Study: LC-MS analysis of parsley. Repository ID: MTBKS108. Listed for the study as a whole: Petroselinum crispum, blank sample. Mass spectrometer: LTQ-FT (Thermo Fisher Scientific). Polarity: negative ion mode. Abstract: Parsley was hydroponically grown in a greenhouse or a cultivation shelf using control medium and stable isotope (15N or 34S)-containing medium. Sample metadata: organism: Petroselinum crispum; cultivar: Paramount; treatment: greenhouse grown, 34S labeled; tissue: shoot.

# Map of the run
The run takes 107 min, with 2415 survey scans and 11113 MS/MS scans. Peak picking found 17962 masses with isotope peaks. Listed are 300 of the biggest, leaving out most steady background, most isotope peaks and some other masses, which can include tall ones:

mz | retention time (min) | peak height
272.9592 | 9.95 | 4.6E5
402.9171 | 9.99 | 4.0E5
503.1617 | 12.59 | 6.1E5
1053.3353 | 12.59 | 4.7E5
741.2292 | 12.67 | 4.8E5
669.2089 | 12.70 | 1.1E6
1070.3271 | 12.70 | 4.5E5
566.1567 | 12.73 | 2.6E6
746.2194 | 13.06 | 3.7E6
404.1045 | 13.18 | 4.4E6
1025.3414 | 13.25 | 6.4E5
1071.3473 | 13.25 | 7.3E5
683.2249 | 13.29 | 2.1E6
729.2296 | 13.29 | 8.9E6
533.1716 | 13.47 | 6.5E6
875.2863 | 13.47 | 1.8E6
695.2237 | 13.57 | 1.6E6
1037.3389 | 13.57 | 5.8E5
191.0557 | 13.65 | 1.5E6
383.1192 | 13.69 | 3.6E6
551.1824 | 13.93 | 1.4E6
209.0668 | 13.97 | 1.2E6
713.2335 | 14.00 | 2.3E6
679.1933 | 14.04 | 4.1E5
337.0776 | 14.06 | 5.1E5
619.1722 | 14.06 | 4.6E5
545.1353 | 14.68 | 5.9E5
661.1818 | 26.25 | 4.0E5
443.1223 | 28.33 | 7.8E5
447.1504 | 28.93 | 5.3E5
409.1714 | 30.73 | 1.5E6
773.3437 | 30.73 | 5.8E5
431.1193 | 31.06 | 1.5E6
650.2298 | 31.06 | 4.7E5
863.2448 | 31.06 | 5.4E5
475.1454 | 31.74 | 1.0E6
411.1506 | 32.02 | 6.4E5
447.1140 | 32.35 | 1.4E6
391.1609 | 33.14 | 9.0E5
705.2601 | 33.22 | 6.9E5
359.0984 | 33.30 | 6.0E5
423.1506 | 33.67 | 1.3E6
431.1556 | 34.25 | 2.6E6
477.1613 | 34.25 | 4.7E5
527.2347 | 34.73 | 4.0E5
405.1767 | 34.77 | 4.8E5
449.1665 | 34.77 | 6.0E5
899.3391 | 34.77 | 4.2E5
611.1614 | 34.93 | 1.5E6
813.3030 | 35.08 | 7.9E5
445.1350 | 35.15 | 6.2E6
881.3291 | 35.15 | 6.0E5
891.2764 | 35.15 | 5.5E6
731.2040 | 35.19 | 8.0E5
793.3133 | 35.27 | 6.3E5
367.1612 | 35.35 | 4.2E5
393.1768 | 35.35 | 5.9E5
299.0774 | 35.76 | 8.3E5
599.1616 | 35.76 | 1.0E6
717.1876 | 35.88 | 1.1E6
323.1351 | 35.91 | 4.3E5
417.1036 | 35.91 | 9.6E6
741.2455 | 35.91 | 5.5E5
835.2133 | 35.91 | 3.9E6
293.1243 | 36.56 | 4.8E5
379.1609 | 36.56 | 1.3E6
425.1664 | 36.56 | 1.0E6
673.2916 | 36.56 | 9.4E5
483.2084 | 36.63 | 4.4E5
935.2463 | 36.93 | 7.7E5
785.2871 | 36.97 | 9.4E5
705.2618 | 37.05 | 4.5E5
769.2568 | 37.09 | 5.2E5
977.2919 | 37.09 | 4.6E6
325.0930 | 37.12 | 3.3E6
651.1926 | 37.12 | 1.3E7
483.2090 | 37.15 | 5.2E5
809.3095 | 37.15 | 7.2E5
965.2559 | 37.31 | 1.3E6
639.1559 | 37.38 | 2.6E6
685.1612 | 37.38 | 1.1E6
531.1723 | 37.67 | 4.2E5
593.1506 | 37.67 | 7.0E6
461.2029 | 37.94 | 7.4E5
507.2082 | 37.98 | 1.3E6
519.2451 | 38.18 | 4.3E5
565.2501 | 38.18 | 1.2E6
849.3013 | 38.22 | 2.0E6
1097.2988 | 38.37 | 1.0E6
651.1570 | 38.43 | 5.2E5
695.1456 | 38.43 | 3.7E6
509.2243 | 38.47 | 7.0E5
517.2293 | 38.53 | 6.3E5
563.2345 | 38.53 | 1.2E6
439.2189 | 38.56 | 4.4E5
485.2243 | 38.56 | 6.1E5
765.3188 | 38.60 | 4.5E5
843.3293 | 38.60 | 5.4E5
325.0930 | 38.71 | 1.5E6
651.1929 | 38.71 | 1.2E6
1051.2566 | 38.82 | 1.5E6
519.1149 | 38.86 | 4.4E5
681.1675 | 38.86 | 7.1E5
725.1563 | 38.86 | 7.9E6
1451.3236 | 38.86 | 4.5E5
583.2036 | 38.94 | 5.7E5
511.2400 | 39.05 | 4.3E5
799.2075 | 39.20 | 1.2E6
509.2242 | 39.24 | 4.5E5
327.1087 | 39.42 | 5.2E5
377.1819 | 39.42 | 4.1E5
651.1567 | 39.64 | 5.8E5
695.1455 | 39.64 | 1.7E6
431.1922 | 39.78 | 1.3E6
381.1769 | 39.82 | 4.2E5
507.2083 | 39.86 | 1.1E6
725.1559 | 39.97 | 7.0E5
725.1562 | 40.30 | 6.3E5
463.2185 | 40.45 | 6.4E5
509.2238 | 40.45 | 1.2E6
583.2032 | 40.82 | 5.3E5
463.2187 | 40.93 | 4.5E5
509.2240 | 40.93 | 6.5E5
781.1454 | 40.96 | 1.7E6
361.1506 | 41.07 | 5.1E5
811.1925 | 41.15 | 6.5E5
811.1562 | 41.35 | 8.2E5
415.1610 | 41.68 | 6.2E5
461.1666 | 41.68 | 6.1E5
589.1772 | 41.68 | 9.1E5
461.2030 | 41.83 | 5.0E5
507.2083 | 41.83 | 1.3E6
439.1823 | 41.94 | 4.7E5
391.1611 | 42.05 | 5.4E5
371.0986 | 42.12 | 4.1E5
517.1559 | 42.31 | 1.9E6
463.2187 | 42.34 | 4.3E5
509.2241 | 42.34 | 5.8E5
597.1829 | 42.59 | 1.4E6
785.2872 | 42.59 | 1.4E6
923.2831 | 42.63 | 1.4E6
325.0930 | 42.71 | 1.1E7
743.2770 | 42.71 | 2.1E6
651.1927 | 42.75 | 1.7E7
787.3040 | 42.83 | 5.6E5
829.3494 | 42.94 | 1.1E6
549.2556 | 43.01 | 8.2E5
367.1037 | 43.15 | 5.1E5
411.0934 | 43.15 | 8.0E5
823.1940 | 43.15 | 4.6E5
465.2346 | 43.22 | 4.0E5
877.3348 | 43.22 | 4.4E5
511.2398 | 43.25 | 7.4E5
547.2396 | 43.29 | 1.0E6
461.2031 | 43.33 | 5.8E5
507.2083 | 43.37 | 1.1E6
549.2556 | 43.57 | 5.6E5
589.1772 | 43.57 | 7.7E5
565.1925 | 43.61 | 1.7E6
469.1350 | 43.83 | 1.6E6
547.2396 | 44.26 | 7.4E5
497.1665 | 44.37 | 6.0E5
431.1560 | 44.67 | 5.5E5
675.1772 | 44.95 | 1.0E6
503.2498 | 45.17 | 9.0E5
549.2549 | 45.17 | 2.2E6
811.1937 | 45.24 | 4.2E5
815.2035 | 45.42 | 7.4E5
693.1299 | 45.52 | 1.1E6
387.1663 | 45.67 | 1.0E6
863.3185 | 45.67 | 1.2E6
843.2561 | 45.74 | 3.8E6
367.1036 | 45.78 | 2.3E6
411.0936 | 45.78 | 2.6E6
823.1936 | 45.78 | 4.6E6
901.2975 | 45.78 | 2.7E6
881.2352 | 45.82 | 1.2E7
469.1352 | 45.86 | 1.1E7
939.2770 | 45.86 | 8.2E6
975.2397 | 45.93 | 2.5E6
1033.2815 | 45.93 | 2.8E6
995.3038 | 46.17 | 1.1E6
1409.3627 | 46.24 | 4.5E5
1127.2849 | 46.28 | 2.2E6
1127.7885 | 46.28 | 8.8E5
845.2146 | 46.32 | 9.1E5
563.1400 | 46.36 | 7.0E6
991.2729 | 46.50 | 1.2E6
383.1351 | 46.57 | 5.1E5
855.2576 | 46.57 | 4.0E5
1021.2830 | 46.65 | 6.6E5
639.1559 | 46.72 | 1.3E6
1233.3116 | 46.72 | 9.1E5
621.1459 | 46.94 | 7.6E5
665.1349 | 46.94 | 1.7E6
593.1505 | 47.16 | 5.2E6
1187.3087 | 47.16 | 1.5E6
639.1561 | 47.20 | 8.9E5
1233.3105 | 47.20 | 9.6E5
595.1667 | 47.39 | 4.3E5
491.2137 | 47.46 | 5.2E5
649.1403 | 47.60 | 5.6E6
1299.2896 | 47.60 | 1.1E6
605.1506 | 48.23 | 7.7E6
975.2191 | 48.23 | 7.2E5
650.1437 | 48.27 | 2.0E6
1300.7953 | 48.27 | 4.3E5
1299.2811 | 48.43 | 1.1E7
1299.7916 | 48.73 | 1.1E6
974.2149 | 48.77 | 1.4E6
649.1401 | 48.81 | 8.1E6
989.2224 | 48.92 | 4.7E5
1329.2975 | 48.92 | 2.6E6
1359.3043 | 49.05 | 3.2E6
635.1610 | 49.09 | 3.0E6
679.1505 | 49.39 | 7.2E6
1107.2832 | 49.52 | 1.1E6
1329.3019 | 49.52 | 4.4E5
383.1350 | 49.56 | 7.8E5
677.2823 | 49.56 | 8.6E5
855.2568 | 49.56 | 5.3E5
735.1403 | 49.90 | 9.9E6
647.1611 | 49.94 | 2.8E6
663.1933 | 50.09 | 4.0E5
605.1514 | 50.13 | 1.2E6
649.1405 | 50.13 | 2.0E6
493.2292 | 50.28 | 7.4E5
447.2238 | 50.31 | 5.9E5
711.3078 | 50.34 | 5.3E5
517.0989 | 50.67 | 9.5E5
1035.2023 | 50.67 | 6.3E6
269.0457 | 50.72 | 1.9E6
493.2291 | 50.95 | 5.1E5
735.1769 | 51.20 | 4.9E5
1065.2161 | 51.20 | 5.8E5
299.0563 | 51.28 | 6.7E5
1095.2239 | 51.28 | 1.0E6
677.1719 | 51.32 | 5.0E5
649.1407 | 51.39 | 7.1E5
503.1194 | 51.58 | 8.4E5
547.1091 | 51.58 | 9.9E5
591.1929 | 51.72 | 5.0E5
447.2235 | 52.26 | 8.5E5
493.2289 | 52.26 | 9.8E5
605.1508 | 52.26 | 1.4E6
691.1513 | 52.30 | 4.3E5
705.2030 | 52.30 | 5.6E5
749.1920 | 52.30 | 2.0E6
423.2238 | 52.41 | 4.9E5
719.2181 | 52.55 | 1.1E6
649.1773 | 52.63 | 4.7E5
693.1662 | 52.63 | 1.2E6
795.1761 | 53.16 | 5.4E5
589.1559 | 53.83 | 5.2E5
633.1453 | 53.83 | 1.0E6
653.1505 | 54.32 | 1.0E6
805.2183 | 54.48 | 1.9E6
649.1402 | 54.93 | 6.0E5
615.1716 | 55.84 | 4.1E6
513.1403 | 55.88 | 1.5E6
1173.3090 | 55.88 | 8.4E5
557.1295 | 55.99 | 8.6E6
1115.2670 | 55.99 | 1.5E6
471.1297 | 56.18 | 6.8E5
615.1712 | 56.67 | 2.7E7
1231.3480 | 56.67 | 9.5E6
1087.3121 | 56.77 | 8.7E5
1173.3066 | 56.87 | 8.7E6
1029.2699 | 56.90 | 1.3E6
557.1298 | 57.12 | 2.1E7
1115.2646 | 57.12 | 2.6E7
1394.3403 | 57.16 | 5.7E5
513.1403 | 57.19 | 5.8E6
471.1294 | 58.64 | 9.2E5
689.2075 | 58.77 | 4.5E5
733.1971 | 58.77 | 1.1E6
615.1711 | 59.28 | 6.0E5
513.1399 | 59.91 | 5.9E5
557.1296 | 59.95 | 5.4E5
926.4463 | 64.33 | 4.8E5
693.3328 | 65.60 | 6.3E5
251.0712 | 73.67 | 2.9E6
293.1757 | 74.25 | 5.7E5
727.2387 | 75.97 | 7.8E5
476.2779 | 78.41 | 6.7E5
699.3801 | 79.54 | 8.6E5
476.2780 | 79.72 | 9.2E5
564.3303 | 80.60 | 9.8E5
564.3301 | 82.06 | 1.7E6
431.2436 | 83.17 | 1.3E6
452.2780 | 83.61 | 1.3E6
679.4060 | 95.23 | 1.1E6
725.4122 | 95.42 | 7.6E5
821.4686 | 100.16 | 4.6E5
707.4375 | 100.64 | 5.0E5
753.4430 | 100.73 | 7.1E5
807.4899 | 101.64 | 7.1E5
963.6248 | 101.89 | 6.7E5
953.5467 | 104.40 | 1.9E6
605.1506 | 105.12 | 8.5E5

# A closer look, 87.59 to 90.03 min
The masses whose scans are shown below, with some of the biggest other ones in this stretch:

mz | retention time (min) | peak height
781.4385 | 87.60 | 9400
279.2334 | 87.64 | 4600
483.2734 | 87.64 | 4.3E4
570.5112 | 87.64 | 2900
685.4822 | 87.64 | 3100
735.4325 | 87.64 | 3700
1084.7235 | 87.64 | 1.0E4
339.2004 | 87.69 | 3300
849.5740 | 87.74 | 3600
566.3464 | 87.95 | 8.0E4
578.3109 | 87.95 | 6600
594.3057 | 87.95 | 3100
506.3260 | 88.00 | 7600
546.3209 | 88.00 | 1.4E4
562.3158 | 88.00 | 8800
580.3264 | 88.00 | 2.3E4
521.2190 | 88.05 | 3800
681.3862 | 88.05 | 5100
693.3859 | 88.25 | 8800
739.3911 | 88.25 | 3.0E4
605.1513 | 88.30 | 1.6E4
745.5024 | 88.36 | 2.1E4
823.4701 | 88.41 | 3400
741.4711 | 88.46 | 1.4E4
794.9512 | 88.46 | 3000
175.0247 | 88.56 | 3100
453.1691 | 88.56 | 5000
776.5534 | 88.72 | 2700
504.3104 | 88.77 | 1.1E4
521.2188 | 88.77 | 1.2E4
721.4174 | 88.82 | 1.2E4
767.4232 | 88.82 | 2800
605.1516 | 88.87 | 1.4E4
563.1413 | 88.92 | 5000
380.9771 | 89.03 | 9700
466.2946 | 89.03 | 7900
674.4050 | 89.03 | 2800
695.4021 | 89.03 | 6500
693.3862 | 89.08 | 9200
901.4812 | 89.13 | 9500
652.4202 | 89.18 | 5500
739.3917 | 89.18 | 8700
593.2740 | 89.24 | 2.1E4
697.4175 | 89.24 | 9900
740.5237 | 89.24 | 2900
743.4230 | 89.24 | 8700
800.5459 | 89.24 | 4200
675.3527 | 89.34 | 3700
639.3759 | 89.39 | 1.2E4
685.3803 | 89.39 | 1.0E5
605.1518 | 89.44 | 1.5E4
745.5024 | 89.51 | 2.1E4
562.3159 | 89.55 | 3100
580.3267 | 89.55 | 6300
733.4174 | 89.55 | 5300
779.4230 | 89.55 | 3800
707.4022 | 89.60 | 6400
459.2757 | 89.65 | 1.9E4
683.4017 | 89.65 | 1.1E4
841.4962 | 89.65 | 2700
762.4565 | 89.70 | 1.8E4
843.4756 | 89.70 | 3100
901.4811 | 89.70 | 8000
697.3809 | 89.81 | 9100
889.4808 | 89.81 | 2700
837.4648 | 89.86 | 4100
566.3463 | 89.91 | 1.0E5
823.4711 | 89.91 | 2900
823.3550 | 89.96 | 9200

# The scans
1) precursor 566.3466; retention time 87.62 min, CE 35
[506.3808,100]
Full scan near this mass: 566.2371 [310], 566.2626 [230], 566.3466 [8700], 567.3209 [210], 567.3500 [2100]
Ion formula probably C27H53NO9P-. Much of the strong signal is not assigned to this ion.

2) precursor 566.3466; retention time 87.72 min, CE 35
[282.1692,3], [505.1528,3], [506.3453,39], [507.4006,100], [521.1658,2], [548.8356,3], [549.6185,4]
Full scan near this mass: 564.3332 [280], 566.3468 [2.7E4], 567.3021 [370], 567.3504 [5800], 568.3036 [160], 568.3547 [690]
Ion formula probably C27H53NO9P-. Much of the strong signal is not assigned to this ion.

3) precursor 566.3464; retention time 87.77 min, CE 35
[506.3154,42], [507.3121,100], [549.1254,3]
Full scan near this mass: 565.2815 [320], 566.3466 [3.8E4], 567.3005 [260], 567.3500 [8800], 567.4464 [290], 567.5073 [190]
Ion formula probably C27H53NO9P-. This scan alone may not settle the call.

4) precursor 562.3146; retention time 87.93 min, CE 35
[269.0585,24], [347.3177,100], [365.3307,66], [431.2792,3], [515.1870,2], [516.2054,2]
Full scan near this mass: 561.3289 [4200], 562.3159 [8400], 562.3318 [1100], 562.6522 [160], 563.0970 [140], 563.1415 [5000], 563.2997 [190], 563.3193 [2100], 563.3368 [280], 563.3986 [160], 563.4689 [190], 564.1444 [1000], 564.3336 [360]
A weak lead: LPC 18:3, C26H48NO7P, [M+HCOO]-. Estimated probability 0.52.
Peaks:
269.0585 C12H14O5P-
347.3177 C20H43O4-

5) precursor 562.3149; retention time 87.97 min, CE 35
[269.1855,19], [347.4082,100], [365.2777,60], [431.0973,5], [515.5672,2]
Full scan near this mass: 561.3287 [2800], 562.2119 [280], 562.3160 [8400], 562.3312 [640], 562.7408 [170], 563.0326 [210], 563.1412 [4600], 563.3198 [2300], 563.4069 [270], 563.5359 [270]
Ion formula probably C25H50NNaO9P-. This ion alone may not settle the call. Much of the strong signal is not assigned to this ion.

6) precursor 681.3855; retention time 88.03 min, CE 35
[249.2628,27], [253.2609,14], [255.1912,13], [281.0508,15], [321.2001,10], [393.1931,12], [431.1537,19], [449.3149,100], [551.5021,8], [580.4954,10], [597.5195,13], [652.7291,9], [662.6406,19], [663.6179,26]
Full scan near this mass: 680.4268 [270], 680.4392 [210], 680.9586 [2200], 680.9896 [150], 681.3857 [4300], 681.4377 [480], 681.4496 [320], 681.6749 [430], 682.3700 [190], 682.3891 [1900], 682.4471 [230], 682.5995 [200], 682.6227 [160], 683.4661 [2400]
Ion formula probably C36H57O12-. This scan alone may not settle the call.

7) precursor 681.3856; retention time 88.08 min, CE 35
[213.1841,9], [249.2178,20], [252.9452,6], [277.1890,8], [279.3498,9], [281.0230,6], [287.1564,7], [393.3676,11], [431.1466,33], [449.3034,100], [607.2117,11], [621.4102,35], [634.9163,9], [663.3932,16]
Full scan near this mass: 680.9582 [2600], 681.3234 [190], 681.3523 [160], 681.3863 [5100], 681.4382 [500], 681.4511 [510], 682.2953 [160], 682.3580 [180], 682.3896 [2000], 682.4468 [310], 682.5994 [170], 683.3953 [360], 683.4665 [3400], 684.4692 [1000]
Ion formula probably C36H57O12-. This scan alone may not settle the call. Much of the strong signal is not assigned to this ion.

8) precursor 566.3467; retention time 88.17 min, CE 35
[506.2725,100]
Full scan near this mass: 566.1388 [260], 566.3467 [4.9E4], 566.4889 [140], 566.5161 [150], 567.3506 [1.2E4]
Ion formula probably C27H53NO9P-. This scan alone may not settle the call. Much of the strong signal is not assigned to this ion.

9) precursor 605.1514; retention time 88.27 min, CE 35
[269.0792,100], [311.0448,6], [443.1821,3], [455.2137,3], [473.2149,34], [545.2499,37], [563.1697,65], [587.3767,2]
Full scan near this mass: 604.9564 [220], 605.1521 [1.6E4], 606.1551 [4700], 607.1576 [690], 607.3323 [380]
Ion formula probably C28H29O15-. This scan alone may not settle the call. Much of the strong signal is not assigned to this ion.

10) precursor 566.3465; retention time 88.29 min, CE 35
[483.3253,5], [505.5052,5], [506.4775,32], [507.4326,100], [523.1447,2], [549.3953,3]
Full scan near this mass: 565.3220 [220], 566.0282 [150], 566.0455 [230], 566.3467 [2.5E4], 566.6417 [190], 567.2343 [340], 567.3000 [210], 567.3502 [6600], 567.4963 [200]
Ion formula probably C27H53NO9P-. Much of the strong signal is not assigned to this ion.

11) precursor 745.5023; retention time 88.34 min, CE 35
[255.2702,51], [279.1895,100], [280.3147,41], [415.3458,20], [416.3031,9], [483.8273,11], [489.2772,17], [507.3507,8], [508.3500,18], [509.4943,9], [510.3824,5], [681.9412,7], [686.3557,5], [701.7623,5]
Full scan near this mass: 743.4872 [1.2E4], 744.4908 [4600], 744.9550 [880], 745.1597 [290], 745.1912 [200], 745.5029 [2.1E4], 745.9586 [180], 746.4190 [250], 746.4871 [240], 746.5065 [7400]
A weak lead: PA 36:2, C39H73O8P, [M+HCOO]-. This scan alone may not settle the call. Estimated probability 0.69.
Peaks:
255.2702 C17H35O-
509.4943 C33H65O3-

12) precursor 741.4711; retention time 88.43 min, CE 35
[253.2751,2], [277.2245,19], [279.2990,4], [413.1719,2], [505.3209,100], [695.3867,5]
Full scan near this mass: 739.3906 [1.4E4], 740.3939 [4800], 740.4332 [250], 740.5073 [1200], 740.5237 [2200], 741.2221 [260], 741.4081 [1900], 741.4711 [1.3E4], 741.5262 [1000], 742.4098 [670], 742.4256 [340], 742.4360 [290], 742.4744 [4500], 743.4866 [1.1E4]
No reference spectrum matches. Formula: undetermined.

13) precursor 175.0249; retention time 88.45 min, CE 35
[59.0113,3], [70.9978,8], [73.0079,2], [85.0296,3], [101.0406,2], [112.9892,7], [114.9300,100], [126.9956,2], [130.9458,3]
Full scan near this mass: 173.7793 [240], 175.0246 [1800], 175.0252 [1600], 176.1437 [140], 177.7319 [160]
Likely inorganic or metal-containing ion. This scan alone may not settle the call. Estimated probability 0.78. The spectrum may be mixed.

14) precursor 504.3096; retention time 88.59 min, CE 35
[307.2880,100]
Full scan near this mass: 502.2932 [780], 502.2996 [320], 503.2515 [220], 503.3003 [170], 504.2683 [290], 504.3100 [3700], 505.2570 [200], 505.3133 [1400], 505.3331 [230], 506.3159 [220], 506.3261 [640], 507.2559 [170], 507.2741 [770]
A weak lead: LPE 20:2, C25H48NO7P, [M-H]-. This scan alone may not settle the call. Estimated probability 0.67.

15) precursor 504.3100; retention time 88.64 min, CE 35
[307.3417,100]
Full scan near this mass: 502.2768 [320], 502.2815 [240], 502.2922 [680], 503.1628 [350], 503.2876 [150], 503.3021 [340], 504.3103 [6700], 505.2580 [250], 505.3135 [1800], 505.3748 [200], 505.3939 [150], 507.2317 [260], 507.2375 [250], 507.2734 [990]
Ion formula probably C25H47NO7P-. This scan alone may not settle the call. Much of the strong signal is not assigned to this ion.

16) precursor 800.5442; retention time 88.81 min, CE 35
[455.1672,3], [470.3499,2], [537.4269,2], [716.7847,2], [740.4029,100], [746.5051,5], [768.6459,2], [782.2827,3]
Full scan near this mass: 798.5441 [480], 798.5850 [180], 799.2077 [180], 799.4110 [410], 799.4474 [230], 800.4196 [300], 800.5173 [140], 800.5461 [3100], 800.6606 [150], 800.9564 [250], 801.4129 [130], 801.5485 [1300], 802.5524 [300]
Ion formula probably C43H79NO10P-. Much of the strong signal is not assigned to this ion.

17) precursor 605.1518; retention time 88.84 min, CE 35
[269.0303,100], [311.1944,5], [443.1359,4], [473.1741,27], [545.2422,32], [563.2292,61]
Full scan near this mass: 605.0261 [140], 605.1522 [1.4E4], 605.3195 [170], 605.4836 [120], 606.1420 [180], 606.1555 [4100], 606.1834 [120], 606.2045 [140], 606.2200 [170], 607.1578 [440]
Ion formula probably C28H29O15-. This scan alone may not settle the call. Much of the strong signal is not assigned to this ion.

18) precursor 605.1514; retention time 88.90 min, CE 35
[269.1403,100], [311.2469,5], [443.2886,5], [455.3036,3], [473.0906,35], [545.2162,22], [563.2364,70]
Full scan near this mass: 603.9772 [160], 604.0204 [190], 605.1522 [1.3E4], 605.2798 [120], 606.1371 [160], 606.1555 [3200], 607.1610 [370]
Ion formula probably C28H29O15-. This scan alone may not settle the call.

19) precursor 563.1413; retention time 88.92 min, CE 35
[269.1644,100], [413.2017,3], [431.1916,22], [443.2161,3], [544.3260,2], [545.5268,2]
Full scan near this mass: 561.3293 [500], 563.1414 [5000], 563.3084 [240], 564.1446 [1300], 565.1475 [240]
The ion is C26H27O14-. This scan alone may not settle the call. Much of the strong signal is not assigned to this ion.

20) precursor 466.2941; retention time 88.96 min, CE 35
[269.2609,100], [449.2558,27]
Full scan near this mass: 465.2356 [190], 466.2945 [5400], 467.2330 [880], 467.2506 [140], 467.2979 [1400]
Ion formula probably C22H45NO7P-. This scan alone may not settle the call.

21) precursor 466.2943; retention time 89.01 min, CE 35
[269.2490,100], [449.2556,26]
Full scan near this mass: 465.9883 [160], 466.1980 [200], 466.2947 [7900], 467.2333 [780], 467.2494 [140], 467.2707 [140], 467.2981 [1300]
Likely the lipid LPE 17:0 (C22H46NO7P, [M-H]-). Estimated probability 0.72.
Peaks:
269.2490 C17H33O2- loss of C5H12NO5P

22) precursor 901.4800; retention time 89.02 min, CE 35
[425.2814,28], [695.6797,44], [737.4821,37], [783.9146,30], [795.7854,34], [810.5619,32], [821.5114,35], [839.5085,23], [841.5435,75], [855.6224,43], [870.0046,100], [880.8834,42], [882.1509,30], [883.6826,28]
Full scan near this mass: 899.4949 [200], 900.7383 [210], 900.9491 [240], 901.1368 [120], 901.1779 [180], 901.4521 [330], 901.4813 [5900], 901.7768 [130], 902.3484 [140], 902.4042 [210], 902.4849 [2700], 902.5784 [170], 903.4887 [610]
Ion formula probably C45H73O18-. This scan alone may not settle the call. Much of the strong signal is not assigned to this ion.

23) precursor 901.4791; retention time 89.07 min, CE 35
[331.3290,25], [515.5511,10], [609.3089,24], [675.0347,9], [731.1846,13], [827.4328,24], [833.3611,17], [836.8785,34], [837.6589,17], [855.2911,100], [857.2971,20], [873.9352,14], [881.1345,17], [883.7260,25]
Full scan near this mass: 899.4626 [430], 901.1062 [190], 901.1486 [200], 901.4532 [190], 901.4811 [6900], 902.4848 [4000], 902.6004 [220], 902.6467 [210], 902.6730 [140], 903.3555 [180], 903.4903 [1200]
Ion formula probably C45H73O18-. This scan alone may not settle the call. Much of the strong signal is not assigned to this ion.

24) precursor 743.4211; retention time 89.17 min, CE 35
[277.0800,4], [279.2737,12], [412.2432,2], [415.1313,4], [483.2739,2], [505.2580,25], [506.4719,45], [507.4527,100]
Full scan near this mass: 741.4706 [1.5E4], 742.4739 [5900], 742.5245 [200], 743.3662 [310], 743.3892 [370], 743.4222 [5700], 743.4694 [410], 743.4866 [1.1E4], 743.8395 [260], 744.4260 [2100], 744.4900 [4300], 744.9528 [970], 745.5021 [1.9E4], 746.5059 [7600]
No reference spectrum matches. Formula candidates: C32H64N4O13P- 0.26. The spectrum may be mixed.

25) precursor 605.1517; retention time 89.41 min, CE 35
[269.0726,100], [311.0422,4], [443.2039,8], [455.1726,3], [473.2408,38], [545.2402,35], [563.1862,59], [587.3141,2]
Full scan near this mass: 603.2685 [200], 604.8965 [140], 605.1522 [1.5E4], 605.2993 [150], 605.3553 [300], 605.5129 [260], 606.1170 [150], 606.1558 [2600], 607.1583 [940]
Ion formula probably C28H29O15-. Much of the strong signal is not assigned to this ion.

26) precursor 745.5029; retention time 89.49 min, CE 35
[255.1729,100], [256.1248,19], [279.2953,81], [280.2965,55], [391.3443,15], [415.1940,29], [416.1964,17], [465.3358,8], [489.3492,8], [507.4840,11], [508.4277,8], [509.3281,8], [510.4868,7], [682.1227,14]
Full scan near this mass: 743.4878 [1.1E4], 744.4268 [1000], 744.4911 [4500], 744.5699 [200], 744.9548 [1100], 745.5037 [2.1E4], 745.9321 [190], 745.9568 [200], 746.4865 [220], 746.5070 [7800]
Ion formula probably C40H74O10P-. This scan alone may not settle the call.

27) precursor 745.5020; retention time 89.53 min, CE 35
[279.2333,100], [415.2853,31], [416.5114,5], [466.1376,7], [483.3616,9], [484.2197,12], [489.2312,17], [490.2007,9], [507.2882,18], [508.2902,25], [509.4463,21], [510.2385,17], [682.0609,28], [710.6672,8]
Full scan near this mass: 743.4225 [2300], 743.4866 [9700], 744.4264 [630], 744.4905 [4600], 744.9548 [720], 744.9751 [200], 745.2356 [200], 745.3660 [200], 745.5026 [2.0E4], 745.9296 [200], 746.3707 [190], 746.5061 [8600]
C40H74O10P-; most likely C40H75O10P as [M-H]-. No structure assigned.

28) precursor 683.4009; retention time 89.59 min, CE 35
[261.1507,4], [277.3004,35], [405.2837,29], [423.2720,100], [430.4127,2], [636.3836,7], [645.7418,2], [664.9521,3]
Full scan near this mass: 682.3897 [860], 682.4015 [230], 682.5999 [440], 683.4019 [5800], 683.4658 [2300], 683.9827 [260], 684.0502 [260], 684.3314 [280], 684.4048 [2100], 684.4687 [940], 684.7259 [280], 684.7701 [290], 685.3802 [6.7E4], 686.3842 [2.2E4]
Ion formula probably C36H59O12-.

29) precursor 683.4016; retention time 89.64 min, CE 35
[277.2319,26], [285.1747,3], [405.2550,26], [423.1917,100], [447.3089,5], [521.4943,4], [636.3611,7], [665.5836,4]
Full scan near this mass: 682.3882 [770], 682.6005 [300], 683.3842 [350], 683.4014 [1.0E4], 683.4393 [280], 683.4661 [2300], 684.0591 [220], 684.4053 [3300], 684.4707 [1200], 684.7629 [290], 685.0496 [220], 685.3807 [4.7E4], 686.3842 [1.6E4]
Ion formula probably C36H59O12-. This scan alone may not settle the call. Much of the strong signal is not assigned to this ion.

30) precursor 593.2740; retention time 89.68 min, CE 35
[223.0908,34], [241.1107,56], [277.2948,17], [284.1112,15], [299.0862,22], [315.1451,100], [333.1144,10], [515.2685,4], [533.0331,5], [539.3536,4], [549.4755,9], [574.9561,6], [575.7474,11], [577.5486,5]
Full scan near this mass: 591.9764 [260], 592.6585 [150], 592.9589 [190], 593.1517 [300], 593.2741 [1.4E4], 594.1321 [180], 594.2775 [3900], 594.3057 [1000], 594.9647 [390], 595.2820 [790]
A weak lead: LPI 18:3, C27H47O12P, [M-H]-. This scan alone may not settle the call. Estimated probability 0.69.
Peaks:
315.1451 C15H23O7-

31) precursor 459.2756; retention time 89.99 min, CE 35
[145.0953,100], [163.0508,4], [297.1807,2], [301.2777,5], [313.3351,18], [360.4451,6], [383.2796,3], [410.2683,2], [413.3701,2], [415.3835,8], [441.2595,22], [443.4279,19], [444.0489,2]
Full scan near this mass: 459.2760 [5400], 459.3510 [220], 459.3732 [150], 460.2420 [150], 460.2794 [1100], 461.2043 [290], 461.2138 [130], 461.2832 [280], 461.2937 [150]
Ion formula probably C27H39O6-. This scan alone may not settle the call. Much of the strong signal is not assigned to this ion.

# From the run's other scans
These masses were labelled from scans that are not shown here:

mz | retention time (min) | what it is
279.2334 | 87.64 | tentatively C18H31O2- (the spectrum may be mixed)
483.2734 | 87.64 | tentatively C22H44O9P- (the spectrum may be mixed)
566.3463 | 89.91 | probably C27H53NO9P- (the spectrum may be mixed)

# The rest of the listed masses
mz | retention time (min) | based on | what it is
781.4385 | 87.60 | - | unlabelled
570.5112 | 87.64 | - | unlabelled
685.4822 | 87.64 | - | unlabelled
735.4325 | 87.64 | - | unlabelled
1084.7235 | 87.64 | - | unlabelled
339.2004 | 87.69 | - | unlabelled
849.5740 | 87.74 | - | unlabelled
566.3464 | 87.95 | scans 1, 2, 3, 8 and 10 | tentatively C27H53NO9P- (the spectrum may be mixed)
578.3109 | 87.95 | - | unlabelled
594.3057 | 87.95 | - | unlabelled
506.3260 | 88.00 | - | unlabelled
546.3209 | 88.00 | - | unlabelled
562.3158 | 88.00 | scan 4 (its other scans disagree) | tentatively LPC 18:3, C26H48NO7P [M+HCOO]-
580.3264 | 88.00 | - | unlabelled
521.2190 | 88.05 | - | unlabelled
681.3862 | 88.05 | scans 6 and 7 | tentatively C36H57O12-
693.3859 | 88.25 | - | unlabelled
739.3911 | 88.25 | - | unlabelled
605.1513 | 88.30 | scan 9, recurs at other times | tentatively C28H29O15- (the spectrum may be mixed) (perhaps background, or a peak's tail)
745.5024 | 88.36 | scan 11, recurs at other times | tentatively PA 36:2, C39H73O8P [M+HCOO]- (perhaps background, or a peak's tail)
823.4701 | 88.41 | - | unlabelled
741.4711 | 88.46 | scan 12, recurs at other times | unlabelled (perhaps background, or a peak's tail)
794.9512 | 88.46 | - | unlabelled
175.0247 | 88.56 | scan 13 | probably an inorganic or metal-containing ion
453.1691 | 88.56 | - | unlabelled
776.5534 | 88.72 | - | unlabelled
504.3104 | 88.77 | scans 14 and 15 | tentatively LPE 20:2, C25H48NO7P [M-H]-
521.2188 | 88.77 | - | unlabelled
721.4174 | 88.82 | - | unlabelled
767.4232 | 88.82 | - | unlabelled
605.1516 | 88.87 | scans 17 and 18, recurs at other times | tentatively C28H29O15- (the spectrum may be mixed) (perhaps background, or a peak's tail)
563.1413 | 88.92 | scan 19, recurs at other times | probably C26H27O14- (the spectrum may be mixed) (perhaps background, or a peak's tail)
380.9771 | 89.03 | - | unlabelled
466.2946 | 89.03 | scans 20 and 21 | likely LPE 17:0, C22H46NO7P [M-H]-
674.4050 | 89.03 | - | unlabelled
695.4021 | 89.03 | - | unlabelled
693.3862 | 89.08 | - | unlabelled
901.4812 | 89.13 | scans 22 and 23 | tentatively C45H73O18- (the spectrum may be mixed)
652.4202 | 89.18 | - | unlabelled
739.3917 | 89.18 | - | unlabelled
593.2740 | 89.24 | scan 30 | tentatively LPI 18:3, C27H47O12P [M-H]-
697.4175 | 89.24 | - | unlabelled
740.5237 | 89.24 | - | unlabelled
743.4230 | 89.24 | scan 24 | unlabelled
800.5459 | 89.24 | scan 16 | tentatively C43H79NO10P- (the spectrum may be mixed)
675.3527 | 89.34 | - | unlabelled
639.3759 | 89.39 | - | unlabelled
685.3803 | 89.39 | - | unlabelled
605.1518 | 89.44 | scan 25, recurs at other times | tentatively C28H29O15- (the spectrum may be mixed) (perhaps background, or a peak's tail)
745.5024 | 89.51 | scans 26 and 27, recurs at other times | probably C40H75O10P [M-H]- (perhaps background, or a peak's tail)
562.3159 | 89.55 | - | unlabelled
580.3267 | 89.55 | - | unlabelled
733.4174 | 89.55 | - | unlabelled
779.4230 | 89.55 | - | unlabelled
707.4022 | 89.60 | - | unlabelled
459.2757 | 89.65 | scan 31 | tentatively C27H39O6- (the spectrum may be mixed)
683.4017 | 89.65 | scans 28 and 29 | tentatively C36H59O12-
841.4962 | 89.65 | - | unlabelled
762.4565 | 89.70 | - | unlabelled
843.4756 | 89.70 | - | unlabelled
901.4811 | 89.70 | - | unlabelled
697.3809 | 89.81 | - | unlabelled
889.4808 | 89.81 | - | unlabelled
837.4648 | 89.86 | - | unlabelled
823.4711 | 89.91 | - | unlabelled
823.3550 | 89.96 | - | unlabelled